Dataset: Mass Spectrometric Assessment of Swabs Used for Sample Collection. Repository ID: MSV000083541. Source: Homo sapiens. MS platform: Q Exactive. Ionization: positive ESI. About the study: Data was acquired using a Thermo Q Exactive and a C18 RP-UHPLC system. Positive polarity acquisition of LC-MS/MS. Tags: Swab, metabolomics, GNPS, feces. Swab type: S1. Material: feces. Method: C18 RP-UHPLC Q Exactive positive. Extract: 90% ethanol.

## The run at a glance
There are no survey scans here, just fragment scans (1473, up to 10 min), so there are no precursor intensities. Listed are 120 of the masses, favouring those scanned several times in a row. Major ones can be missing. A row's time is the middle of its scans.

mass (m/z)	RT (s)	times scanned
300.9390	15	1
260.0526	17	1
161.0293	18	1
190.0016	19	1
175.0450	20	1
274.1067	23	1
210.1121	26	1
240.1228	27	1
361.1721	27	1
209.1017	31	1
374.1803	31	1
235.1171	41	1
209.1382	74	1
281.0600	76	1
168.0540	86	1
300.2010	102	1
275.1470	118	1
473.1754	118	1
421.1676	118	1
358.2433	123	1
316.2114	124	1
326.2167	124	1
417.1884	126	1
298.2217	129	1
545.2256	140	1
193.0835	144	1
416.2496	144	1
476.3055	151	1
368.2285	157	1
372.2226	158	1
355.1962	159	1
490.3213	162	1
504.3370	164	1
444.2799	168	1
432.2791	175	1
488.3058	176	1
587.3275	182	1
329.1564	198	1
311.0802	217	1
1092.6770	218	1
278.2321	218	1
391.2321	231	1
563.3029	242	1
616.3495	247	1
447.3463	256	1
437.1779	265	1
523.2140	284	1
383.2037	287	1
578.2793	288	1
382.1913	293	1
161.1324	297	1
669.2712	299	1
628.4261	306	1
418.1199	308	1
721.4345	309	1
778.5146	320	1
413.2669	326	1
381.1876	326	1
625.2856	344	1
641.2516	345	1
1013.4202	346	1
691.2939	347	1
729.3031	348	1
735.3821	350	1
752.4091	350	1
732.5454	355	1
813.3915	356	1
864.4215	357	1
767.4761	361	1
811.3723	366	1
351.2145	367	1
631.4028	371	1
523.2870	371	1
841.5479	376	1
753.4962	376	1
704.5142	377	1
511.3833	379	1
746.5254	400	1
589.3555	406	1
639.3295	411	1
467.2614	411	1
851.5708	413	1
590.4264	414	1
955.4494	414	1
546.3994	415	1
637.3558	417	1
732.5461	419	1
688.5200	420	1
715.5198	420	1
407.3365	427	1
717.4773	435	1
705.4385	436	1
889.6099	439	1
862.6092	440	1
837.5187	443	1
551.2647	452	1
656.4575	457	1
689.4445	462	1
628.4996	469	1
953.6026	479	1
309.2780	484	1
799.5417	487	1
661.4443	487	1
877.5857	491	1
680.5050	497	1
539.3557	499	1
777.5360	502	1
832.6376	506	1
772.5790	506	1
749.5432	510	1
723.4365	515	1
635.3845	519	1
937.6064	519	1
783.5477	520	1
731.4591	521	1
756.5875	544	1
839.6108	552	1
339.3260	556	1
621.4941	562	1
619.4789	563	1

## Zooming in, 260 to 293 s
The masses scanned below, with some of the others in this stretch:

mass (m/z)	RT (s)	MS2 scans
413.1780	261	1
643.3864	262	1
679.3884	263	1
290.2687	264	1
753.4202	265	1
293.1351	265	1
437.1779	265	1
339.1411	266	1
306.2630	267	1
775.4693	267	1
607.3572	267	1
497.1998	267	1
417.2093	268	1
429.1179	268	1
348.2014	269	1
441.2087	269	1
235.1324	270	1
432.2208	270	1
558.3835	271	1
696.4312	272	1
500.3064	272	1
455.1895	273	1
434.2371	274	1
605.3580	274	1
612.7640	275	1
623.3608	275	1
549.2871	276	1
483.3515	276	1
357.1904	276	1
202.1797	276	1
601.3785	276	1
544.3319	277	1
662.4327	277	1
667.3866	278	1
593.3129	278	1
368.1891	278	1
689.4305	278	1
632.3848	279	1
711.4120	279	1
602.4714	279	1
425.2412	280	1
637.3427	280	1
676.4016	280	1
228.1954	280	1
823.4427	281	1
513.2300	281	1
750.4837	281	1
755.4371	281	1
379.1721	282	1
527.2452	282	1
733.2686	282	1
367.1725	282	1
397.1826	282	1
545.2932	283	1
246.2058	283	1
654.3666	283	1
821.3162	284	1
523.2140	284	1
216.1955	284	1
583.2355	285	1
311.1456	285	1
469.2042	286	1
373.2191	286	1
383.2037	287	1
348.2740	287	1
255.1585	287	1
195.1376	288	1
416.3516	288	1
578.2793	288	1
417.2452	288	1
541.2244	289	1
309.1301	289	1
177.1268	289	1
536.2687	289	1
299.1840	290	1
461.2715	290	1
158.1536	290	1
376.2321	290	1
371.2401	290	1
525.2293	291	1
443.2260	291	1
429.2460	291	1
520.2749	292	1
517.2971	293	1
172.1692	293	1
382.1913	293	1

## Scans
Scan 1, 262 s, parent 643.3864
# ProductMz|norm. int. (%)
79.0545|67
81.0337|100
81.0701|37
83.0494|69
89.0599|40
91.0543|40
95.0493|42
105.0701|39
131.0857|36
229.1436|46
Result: Tentative formulas, best first: C37H55O9+ 0.11. Fragments with one fitting formula: 131.0857 C10H11+, 105.0701 C8H9+, 95.0493 C6H7O+, 91.0543 C7H7+, 89.0599 C4H9O2+, 83.0494 C5H7O+, 81.0701 C6H9+, 81.0337 C5H5O+, 79.0545 C6H7+. Commonly read as 91.0543 (benzyl or tropylium), 89.0599 (polyethylene glycol unit), though other structures fit.

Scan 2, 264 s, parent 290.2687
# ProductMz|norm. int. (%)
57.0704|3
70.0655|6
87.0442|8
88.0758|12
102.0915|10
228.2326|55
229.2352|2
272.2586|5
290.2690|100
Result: [M+H]+ of C16H35NO3; probably 2-[decyl-[2-(2-hydroxyethoxy)ethyl]amino]ethanol, CCCCCCCCCCN(CCO)CCOCCO or a near isomer.
Annotated peaks:
290.2690 precursor
272.2586 C16H34NO2+
228.2326 C14H30NO+
102.0915 C5H12NO+
88.0758 C4H10NO+
87.0442 C4H7O2+
70.0655 C4H8N+
57.0704 C4H9+

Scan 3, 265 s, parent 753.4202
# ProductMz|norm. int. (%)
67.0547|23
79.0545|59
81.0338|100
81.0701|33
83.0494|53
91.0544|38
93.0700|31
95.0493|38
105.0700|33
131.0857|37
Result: Tentative formulas, best first: C43H61O11+ 0.70. Top candidate: [M+H]+ of C43H60O11. Assuming C43H61O11+: assigned ions: 131.0857 C10H11+, 105.0700 C8H9+, 95.0493 C6H7O+, 93.0700 C7H9+, 91.0544 C7H7+, 83.0494 C5H7O+, 81.0701 C6H9+, 81.0338 C5H5O+, 79.0545 C6H7+, 67.0547 C5H7+.

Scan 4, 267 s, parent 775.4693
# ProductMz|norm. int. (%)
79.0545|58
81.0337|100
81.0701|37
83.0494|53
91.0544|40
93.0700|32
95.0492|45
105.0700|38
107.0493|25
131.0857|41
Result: Fragments with one fitting formula: 131.0857 C10H11+, 107.0493 C7H7O+, 105.0700 C8H9+, 95.0492 C6H7O+, 93.0700 C7H9+, 91.0544 C7H7+, 83.0494 C5H7O+, 81.0701 C6H9+, 81.0337 C5H5O+, 79.0545 C6H7+. Commonly read as 91.0544 (benzyl or tropylium), though other structures fit.

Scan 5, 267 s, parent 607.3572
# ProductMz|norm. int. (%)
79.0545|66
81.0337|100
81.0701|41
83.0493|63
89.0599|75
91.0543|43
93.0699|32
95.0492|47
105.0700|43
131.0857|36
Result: Tentative formulas, best first: C32H51N2O9+ 0.21. Fragments with one fitting formula: 131.0857 C10H11+, 105.0700 C8H9+, 95.0492 C6H7O+, 93.0699 C7H9+, 91.0543 C7H7+, 89.0599 C4H9O2+, 83.0493 C5H7O+, 81.0701 C6H9+, 81.0337 C5H5O+, 79.0545 C6H7+. Commonly read as 91.0543 (benzyl or tropylium), 89.0599 (polyethylene glycol unit), though other structures fit.

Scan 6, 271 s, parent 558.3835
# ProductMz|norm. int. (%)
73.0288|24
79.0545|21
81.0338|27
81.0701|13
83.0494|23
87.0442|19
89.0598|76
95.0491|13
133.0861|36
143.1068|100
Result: Tentative formulas, best first: C26H56NO11+ 0.29. Fragments with one fitting formula: 143.1068 C8H15O2+, 95.0491 C6H7O+, 89.0598 C4H9O2+, 87.0442 C4H7O2+, 83.0494 C5H7O+, 81.0701 C6H9+, 81.0338 C5H5O+, 79.0545 C6H7+, 73.0288 C3H5O2+. Commonly read as 89.0598 (polyethylene glycol unit), though other structures fit.

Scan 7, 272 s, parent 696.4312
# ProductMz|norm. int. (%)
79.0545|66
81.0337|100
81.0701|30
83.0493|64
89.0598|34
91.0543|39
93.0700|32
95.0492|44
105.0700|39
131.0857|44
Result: Ion formula probably C37H62NO11+.
Annotated peaks:
131.0857 C10H11+
105.0700 C8H9+
95.0492 C6H7O+
93.0700 C7H9+
91.0543 C7H7+
83.0493 C5H7O+
81.0701 C6H9+
81.0337 C5H5O+
79.0545 C6H7+

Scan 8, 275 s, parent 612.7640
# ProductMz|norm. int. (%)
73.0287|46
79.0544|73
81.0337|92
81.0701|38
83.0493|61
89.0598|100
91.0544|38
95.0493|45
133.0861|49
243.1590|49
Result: Fragments with one fitting formula: 95.0493 C6H7O+, 91.0544 C7H7+, 89.0598 C4H9O2+, 83.0493 C5H7O+, 81.0701 C6H9+, 81.0337 C5H5O+, 79.0544 C6H7+, 73.0287 C3H5O2+. Commonly read as 91.0544 (benzyl or tropylium), 89.0598 (polyethylene glycol unit), though other structures fit.

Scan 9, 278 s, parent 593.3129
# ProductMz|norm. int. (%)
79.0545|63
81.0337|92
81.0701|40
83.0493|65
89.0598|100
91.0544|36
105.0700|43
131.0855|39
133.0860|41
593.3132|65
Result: Ion formula probably C26H50NaO13+. This ion alone may not settle the call.
Annotated peaks:
593.3132 precursor
131.0855 C10H11+
105.0700 C8H9+
91.0544 C7H7+
89.0598 C4H9O2+
83.0493 C5H7O+
81.0701 C6H9+
81.0337 C5H5O+
79.0545 C6H7+

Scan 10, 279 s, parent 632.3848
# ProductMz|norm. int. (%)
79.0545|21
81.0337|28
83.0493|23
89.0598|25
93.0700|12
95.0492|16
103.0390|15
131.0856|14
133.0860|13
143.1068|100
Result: Tentatively CCCCCC(=O)OCCOCCOCCOCCOCCOCCOCCOCCOCCOCCOCC(=O)O (C28H54O14, [M+NH4]+). Likely class: Carboxylic acids and derivatives.
Chance of each structure for C28H54O14 [M+NH4]+:
CCCCCC(=O)OCCOCCOCCOCCOCCOCCOCCOCCOCCOCCOCC(=O)O: 0.57
not listed: 0.43
Annotated peaks:
143.1068 C8H15O2+
131.0856 C10H11+
103.0390 C4H7O3+
95.0492 C6H7O+
93.0700 C7H9+
89.0598 C4H9O2+
83.0493 C5H7O+
81.0337 C5H5O+
79.0545 C6H7+

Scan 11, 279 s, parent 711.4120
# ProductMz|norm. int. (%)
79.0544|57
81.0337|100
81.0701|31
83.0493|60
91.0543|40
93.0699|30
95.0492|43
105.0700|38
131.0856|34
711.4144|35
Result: C32H64NaO15+; most likely C32H64O15 as [M+Na]+. No structure assigned. This ion alone may not settle the call.
Annotated peaks:
711.4144 precursor
131.0856 C10H11+
105.0700 C8H9+
95.0492 C6H7O+
93.0699 C7H9+
91.0543 C7H7+
83.0493 C5H7O+
81.0701 C6H9+
81.0337 C5H5O+
79.0544 C6H7+

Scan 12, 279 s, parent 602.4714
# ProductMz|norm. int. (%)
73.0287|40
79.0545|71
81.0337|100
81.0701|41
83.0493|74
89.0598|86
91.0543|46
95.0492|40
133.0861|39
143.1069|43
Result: Fragments with one fitting formula: 143.1069 C8H15O2+, 95.0492 C6H7O+, 91.0543 C7H7+, 89.0598 C4H9O2+, 83.0493 C5H7O+, 81.0701 C6H9+, 81.0337 C5H5O+, 79.0545 C6H7+, 73.0287 C3H5O2+. Commonly read as 91.0543 (benzyl or tropylium), 89.0598 (polyethylene glycol unit), though other structures fit.

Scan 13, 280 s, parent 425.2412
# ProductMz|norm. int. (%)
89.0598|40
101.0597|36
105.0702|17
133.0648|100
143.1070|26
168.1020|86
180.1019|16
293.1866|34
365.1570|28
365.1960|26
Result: C25H33N2O4+; most likely C25H32N2O4 as [M+H]+. No structure assigned.
Annotated peaks:
293.1866 C16H25N2O3+
180.1019 C10H14NO2+
168.1020 C9H14NO2+
143.1070 C8H15O2+
133.0648 C9H9O+
105.0702 C8H9+
101.0597 C5H9O2+

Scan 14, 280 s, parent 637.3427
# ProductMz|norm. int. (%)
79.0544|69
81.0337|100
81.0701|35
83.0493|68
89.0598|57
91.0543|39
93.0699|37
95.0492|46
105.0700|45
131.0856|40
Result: Elutes with scan 10, and together they fit one molecule, C28H54O14, as [M+NH4]+ there and [M+Na]+ here. So this ion is probably C28H54NaO14+.
Annotated peaks:
131.0856 C10H11+
105.0700 C8H9+
95.0492 C6H7O+
93.0699 C7H9+
91.0543 C7H7+
89.0598 C4H9O2+
83.0493 C5H7O+
81.0701 C6H9+
81.0337 C5H5O+
79.0544 C6H7+

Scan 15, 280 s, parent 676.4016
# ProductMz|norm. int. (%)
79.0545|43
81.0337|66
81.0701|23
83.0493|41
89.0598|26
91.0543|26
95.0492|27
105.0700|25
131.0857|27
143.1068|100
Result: Fragments with one fitting formula: 143.1068 C8H15O2+, 131.0857 C10H11+, 105.0700 C8H9+, 95.0492 C6H7O+, 91.0543 C7H7+, 89.0598 C4H9O2+, 83.0493 C5H7O+, 81.0701 C6H9+, 81.0337 C5H5O+, 79.0545 C6H7+. Commonly read as 91.0543 (benzyl or tropylium), 89.0598 (polyethylene glycol unit), though other structures fit.

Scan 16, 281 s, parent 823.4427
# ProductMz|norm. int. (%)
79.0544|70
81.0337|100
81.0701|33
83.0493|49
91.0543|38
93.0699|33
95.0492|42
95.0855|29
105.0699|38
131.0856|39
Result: Fragments with one fitting formula: 131.0856 C10H11+, 105.0699 C8H9+, 95.0855 C7H11+, 95.0492 C6H7O+, 93.0699 C7H9+, 91.0543 C7H7+, 83.0493 C5H7O+, 81.0701 C6H9+, 81.0337 C5H5O+, 79.0544 C6H7+. Commonly read as 91.0543 (benzyl or tropylium), though other structures fit.

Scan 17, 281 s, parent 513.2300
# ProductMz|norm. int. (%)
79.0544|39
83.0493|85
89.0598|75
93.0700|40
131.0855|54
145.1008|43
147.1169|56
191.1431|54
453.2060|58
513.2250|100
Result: Fragments with one fitting formula: 147.1169 C11H15+, 145.1008 C11H13+, 131.0855 C10H11+, 93.0700 C7H9+, 89.0598 C4H9O2+, 83.0493 C5H7O+, 79.0544 C6H7+. Commonly read as 89.0598 (polyethylene glycol unit), though other structures fit.

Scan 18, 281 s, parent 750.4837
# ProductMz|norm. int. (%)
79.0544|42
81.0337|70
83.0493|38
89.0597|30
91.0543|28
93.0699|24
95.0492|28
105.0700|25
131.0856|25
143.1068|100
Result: C34H72NO16+; most likely C34H68O16 as [M+NH4]+. No structure assigned. This scan alone may not settle the call.
Chance of each structure for C34H68O16 [M+NH4]+:
CCCCCC(=O)OCCOCCOCCOCCOCCOCCOCCOCCOCCOCCOCCOCCOCCOCCO (in silico): 0.16
not listed: 0.84
Annotated peaks:
143.1068 C8H15O2+
131.0856 C10H11+
105.0700 C8H9+
95.0492 C6H7O+
93.0699 C7H9+
91.0543 C7H7+
89.0597 C4H9O2+
83.0493 C5H7O+
81.0337 C5H5O+
79.0544 C6H7+

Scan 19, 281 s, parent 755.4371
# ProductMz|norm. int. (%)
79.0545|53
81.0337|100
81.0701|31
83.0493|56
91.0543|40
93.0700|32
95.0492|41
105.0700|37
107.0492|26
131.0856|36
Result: Elutes with scan 18, and together they fit one molecule, C34H68O16, as [M+NH4]+ there and [M+Na]+ here. Without that clue: Tentative formulas, best first: C43H63O11+ 0.54. Top candidate: [M+H]+ of C43H62O11. Assuming C43H63O11+: fragments: 131.0856 C10H11+, 107.0492 C7H7O+, 105.0700 C8H9+, 95.0492 C6H7O+, 93.0700 C7H9+, 91.0543 C7H7+, 83.0493 C5H7O+, 81.0701 C6H9+, 81.0337 C5H5O+, 79.0545 C6H7+.

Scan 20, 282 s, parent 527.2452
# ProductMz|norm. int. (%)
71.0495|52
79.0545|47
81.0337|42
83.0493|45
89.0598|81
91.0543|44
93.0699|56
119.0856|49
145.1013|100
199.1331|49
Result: Tentative formulas, best first: C24H40NaO11+ 0.34. Fragments with one fitting formula: 145.1013 C11H13+, 119.0856 C9H11+, 93.0699 C7H9+, 91.0543 C7H7+, 89.0598 C4H9O2+, 83.0493 C5H7O+, 81.0337 C5H5O+, 79.0545 C6H7+, 71.0495 C4H7O+. Commonly read as 91.0543 (benzyl or tropylium), 89.0598 (polyethylene glycol unit), though other structures fit.

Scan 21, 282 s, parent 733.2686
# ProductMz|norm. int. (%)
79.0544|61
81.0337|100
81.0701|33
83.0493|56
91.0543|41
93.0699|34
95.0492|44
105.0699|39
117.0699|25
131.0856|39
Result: Tentative formulas, best first: C36H45O16+ 0.85. Top candidate: [M+H]+ of C36H44O16. Assuming C36H45O16+: fragments: 131.0856 C10H11+, 117.0699 C9H9+, 105.0699 C8H9+, 95.0492 C6H7O+, 93.0699 C7H9+, 91.0543 C7H7+, 83.0493 C5H7O+, 81.0701 C6H9+, 81.0337 C5H5O+, 79.0544 C6H7+.

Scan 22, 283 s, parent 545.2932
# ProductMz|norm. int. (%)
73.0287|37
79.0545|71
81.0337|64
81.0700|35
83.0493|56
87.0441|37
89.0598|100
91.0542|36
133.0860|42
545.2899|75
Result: Tentative formulas, best first: C27H45O11+ 0.17; C25H46NaO11+ 0.13. Fragments with one fitting formula: 91.0542 C7H7+, 89.0598 C4H9O2+, 87.0441 C4H7O2+, 83.0493 C5H7O+, 81.0700 C6H9+, 81.0337 C5H5O+, 79.0545 C6H7+, 73.0287 C3H5O2+. Commonly read as 91.0542 (benzyl or tropylium), 89.0598 (polyethylene glycol unit), though other structures fit.

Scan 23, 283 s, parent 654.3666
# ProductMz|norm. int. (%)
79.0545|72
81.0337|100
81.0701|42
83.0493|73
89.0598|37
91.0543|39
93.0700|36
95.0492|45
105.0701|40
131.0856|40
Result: Ion formula probably C28H57NNaO14+. This ion alone may not settle the call.
Annotated peaks:
131.0856 C10H11+
105.0701 C8H9+
95.0492 C6H7O+
93.0700 C7H9+
91.0543 C7H7+
89.0598 C4H9O2+
83.0493 C5H7O+
81.0701 C6H9+
81.0337 C5H5O+
79.0545 C6H7+

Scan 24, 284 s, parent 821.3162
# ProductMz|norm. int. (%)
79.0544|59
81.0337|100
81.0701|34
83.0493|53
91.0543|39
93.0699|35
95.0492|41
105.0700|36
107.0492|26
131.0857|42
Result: Fragments with one fitting formula: 131.0857 C10H11+, 107.0492 C7H7O+, 105.0700 C8H9+, 95.0492 C6H7O+, 93.0699 C7H9+, 91.0543 C7H7+, 83.0493 C5H7O+, 81.0701 C6H9+, 81.0337 C5H5O+, 79.0544 C6H7+. Commonly read as 91.0543 (benzyl or tropylium), though other structures fit.

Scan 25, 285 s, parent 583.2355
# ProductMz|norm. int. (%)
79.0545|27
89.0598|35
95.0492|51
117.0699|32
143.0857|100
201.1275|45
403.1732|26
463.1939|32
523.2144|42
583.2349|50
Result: Ion formula probably C26H40NaO13+.
Annotated peaks:
583.2349 precursor
523.2144 C24H36NaO11+
463.1939 C22H32NaO9+
403.1732 C20H28NaO7+
201.1275 C14H17O+
143.0857 C11H11+
117.0699 C9H9+
95.0492 C6H7O+
89.0598 C4H9O2+
79.0545 C6H7+

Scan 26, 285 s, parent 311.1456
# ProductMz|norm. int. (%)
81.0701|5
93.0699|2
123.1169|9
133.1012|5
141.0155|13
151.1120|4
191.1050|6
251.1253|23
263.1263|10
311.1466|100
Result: Ion formula probably C14H24NaO6+.
Annotated peaks:
311.1466 precursor
263.1263 C13H20NaO4+
251.1253 C12H20NaO4+
191.1050 C10H16NaO2+
151.1120 C10H15O+
141.0155 C4H6NaO4+
123.1169 C9H15+
93.0699 C7H9+
81.0701 C6H9+

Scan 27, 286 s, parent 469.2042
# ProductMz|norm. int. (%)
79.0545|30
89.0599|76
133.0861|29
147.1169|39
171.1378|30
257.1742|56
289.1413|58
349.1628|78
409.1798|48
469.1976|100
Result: Tentative formulas, best first: C21H34NaO10+ 0.24. Precursor loses C6H12O6 to 289.1413. Fragments with one fitting formula: 147.1169 C11H15+, 89.0599 C4H9O2+, 79.0545 C6H7+. Commonly read as 89.0599 (polyethylene glycol unit), though other structures fit.

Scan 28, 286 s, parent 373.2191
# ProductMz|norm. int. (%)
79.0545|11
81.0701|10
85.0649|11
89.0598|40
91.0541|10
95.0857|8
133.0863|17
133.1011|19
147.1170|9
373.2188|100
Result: Tentative formulas, best first: C17H34NaO7+ 0.12. Fragments with one fitting formula: 147.1170 C11H15+, 95.0857 C7H11+, 91.0541 C7H7+, 89.0598 C4H9O2+, 85.0649 C5H9O+, 81.0701 C6H9+, 79.0545 C6H7+. Commonly read as 91.0541 (benzyl or tropylium), 89.0598 (polyethylene glycol unit), though other structures fit.

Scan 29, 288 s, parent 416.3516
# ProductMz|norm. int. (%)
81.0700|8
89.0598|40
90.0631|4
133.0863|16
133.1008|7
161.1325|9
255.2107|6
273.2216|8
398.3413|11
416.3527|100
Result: [M+H]+ of C27H45NO2; a weak lead is Tomatidine, CC1CCC2(NC1)OC1CC3C4CCC5CC(O)CCC5(C)C4CCC3(C)C1C2C or something close to it.
Chance of each structure for C27H45NO2 [M+H]+:
Tomatidine, CC1CCC2(NC1)OC1CC3C4CCC5CC(O)CCC5(C)C4CCC3(C)C1C2C: 0.21
C=C(CN)CCC1OC2CC3C4CCC5CC(O)CCC5(C)C4CCC3(C)C2C1C: 0.04
not listed: 0.75
Annotated peaks:
416.3527 precursor
398.3413 C27H44NO+
273.2216 C19H29O+
255.2107 C19H27+
161.1325 C12H17+
81.0700 C6H9+

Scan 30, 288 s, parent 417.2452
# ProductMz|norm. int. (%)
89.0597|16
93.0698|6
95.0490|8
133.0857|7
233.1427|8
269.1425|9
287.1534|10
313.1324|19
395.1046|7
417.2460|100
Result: Composition C19H38NaO8+; not identified further. This ion alone may not settle the call.

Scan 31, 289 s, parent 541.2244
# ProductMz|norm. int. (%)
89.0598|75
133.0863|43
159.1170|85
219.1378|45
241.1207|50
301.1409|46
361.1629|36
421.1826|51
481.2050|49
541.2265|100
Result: Ion formula probably C24H38NaO12+.
Annotated peaks:
541.2265 precursor
481.2050 C22H34NaO10+
421.1826 C20H30NaO8+
361.1629 C18H26NaO6+
301.1409 C16H22NaO4+
241.1207 C14H18NaO2+
219.1378 C14H19O2+
159.1170 C12H15+
89.0598 C4H9O2+

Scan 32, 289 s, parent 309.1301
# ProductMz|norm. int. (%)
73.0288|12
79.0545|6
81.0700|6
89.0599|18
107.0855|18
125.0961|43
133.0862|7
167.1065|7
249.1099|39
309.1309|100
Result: Ion formula probably C14H22NaO6+.
Chance of each structure for C14H22O6 [M+Na]+:
CC(=O)OCC=CC(C)(COC(C)=O)C(C)OC(C)=O: 0.23
not listed: 0.77
Annotated peaks:
309.1309 precursor
249.1099 C12H18NaO4+
167.1065 C10H15O2+
125.0961 C8H13O+
107.0855 C8H11+
89.0599 C4H9O2+
81.0700 C6H9+
79.0545 C6H7+
73.0288 C3H5O2+

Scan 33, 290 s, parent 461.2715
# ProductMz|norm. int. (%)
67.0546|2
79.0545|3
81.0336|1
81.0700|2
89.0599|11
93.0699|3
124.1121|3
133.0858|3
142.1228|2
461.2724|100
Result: C21H42NaO9+; most likely C21H42O9 as [M+Na]+. No structure assigned. This ion alone may not settle the call.
Annotated peaks:
461.2724 precursor
93.0699 C7H9+
89.0599 C4H9O2+
81.0700 C6H9+
81.0336 C5H5O+
79.0545 C6H7+
67.0546 C5H7+

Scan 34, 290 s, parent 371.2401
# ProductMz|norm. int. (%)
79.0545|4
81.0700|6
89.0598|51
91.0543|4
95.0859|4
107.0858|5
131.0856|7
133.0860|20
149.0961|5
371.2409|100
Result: Ion formula probably C18H36NaO6+. This ion alone may not settle the call.
Annotated peaks:
371.2409 precursor
149.0961 C10H13O+
131.0856 C10H11+
107.0858 C8H11+
95.0859 C7H11+
91.0543 C7H7+
89.0598 C4H9O2+
81.0700 C6H9+
79.0545 C6H7+

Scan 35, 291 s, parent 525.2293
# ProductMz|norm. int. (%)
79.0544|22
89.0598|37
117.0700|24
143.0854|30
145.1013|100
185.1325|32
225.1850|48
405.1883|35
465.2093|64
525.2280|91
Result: C24H38NaO11+; most likely C24H38O11 as [M+Na]+. No structure assigned.
Annotated peaks:
525.2280 precursor
465.2093 C22H34NaO9+
405.1883 C20H30NaO7+
225.1850 C14H25O2+
185.1325 C14H17+
145.1013 C11H13+
143.0854 C11H11+
117.0700 C9H9+
89.0598 C4H9O2+
79.0544 C6H7+

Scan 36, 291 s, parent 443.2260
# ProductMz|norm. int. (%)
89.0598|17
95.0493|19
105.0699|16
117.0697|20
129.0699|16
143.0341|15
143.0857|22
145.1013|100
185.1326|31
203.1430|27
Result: C22H35O9+; most likely C22H34O9 as [M+H]+. No structure assigned.
Annotated peaks:
203.1430 C14H19O+
185.1326 C14H17+
145.1013 C11H13+
143.0857 C11H11+
143.0341 C6H7O4+
129.0699 C10H9+
117.0697 C9H9+
105.0699 C8H9+
95.0493 C6H7O+
89.0598 C4H9O2+

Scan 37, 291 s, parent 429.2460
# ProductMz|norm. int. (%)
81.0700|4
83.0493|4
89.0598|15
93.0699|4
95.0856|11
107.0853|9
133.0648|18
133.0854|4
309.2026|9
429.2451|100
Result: Tentative formulas, best first: C20H38NaO8+ 0.12. Fragments with one fitting formula: 107.0853 C8H11+, 95.0856 C7H11+, 93.0699 C7H9+, 89.0598 C4H9O2+, 83.0493 C5H7O+, 81.0700 C6H9+. Commonly read as 89.0598 (polyethylene glycol unit), though other structures fit.

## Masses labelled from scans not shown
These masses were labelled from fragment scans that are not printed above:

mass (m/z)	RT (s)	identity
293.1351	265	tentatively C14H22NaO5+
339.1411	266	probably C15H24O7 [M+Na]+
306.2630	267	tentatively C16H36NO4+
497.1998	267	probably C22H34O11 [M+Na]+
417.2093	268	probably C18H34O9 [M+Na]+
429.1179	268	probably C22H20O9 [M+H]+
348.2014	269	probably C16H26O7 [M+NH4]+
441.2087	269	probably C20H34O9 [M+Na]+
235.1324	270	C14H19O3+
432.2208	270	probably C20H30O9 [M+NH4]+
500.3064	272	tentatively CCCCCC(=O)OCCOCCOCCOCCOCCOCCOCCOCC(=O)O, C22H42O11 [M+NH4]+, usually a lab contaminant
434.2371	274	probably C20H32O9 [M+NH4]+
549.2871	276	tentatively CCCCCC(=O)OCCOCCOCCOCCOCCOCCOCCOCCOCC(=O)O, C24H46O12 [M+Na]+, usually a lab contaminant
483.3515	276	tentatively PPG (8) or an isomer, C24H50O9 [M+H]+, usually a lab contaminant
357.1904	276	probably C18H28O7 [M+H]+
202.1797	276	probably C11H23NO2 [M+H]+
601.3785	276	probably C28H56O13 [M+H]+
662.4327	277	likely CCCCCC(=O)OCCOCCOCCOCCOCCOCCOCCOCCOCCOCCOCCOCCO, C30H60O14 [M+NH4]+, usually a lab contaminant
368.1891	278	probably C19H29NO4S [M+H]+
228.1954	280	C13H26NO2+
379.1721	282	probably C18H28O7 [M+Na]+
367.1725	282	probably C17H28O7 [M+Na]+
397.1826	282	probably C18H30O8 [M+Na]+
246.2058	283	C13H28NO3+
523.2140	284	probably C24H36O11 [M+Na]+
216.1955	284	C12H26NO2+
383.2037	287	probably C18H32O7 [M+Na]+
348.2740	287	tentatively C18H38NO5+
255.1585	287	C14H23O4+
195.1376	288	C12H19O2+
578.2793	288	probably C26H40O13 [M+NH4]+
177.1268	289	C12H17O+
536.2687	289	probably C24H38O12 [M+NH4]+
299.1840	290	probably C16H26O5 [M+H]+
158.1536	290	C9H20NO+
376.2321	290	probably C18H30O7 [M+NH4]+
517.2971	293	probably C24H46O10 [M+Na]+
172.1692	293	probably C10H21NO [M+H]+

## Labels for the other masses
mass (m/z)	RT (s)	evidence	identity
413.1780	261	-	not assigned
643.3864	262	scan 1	not assigned
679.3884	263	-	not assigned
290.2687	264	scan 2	likely 2-[decyl-[2-(2-hydroxyethoxy)ethyl]amino]ethanol or an isomer, C16H35NO3 [M+H]+, usually a lab contaminant
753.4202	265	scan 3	not assigned
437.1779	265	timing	probably [M+Na]+ of the molecule that gives 432.2208 (C20H30O9)
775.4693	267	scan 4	not assigned
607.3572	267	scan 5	not assigned
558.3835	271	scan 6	not assigned
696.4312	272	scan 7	tentatively C37H62NO11+
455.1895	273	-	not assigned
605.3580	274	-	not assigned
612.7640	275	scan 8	not assigned
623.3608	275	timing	probably [M+Na]+ of the molecule that gives 601.3785 (C28H56O13)
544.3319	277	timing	probably [M+NH4]+ of the molecule that gives 549.2871 (tentatively CCCCCC(=O)OCCOCCOCCOCCOCCOCCOCCOCCOCC(=O)O), usually a lab contaminant
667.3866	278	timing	probably [M+Na]+ of the molecule that gives 662.4327 (C30H60O14), usually a lab contaminant
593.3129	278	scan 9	tentatively C26H50NaO13+
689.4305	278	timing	probably [M+H]+ of the molecule that gives 711.4120 (C32H64O15)
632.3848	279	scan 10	tentatively CCCCCC(=O)OCCOCCOCCOCCOCCOCCOCCOCCOCCOCCOCC(=O)O, C28H54O14 [M+NH4]+, usually a lab contaminant
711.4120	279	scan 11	probably C32H64O15 [M+Na]+
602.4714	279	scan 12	not assigned
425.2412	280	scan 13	probably C25H32N2O4 [M+H]+
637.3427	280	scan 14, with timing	probably [M+Na]+ of the molecule that gives 632.3848 (C28H54O14), usually a lab contaminant
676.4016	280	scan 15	not assigned
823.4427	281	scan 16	not assigned
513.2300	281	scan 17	not assigned
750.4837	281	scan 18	probably C34H68O16 [M+NH4]+
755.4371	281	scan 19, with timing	probably [M+Na]+ of the molecule that gives 750.4837 (C34H68O16)
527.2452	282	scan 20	not assigned
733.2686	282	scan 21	not assigned
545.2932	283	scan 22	not assigned
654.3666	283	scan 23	tentatively C28H57NNaO14+
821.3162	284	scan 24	not assigned
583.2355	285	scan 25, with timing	probably [M+Na]+ of the molecule that gives 578.2793 (C26H40O13)
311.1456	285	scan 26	tentatively C14H24NaO6+
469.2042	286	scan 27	not assigned
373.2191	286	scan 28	not assigned
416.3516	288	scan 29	tentatively Tomatidine or an isomer, C27H45NO2 [M+H]+
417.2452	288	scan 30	probably C19H38NaO8+
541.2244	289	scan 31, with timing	probably [M+Na]+ of the molecule that gives 536.2687 (C24H38O12)
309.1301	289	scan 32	tentatively C14H22NaO6+
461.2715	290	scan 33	probably C21H42O9 [M+Na]+
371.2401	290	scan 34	tentatively C18H36NaO6+
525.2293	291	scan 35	probably C24H38O11 [M+Na]+
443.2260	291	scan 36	probably C22H34O9 [M+H]+
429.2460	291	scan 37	not assigned
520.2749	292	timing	probably [M+NH4]+ of the molecule that gives 525.2293 (C24H38O11)
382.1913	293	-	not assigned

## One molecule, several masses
- At 270 s, 2 masses probably come from one molecule, C20H30O9: 432.2208 [M+NH4]+ and 437.1779 [M+Na]+.
- At 276 s, 2 masses probably come from one molecule, tentatively CCCCCC(=O)OCCOCCOCCOCCOCCOCCOCCOCCOCC(=O)O (C24H46O12), usually a lab contaminant: 549.2871 [M+Na]+ and 544.3319 [M+NH4]+.
- At 276 s, 2 masses probably come from one molecule, C28H56O13: 601.3785 [M+H]+ and 623.3608 [M+Na]+.
- At 277 s, 2 masses probably come from one molecule, likely CCCCCC(=O)OCCOCCOCCOCCOCCOCCOCCOCCOCCOCCOCCOCCO (C30H60O14), usually a lab contaminant: 662.4327 [M+NH4]+ and 667.3866 [M+Na]+.
- At 279 s, 2 masses probably come from one molecule, tentatively CCCCCC(=O)OCCOCCOCCOCCOCCOCCOCCOCCOCCOCCOCC(=O)O (C28H54O14), usually a lab contaminant: 632.3848 [M+NH4]+ and 637.3427 [M+Na]+.
- At 279 s, 2 masses probably come from one molecule, C32H64O15: 711.4120 [M+Na]+ and 689.4305 [M+H]+.
- At 281 s, 2 masses probably come from one molecule, C34H68O16: 750.4837 [M+NH4]+ and 755.4371 [M+Na]+.
- At 288 s, 2 masses probably come from one molecule, C26H40O13: 578.2793 [M+NH4]+ and 583.2355 [M+Na]+.
- At 289 s, 2 masses probably come from one molecule, C24H38O12: 536.2687 [M+NH4]+ and 541.2244 [M+Na]+.
- At 291 s, 2 masses probably come from one molecule, C24H38O11: 525.2293 [M+Na]+ and 520.2749 [M+NH4]+.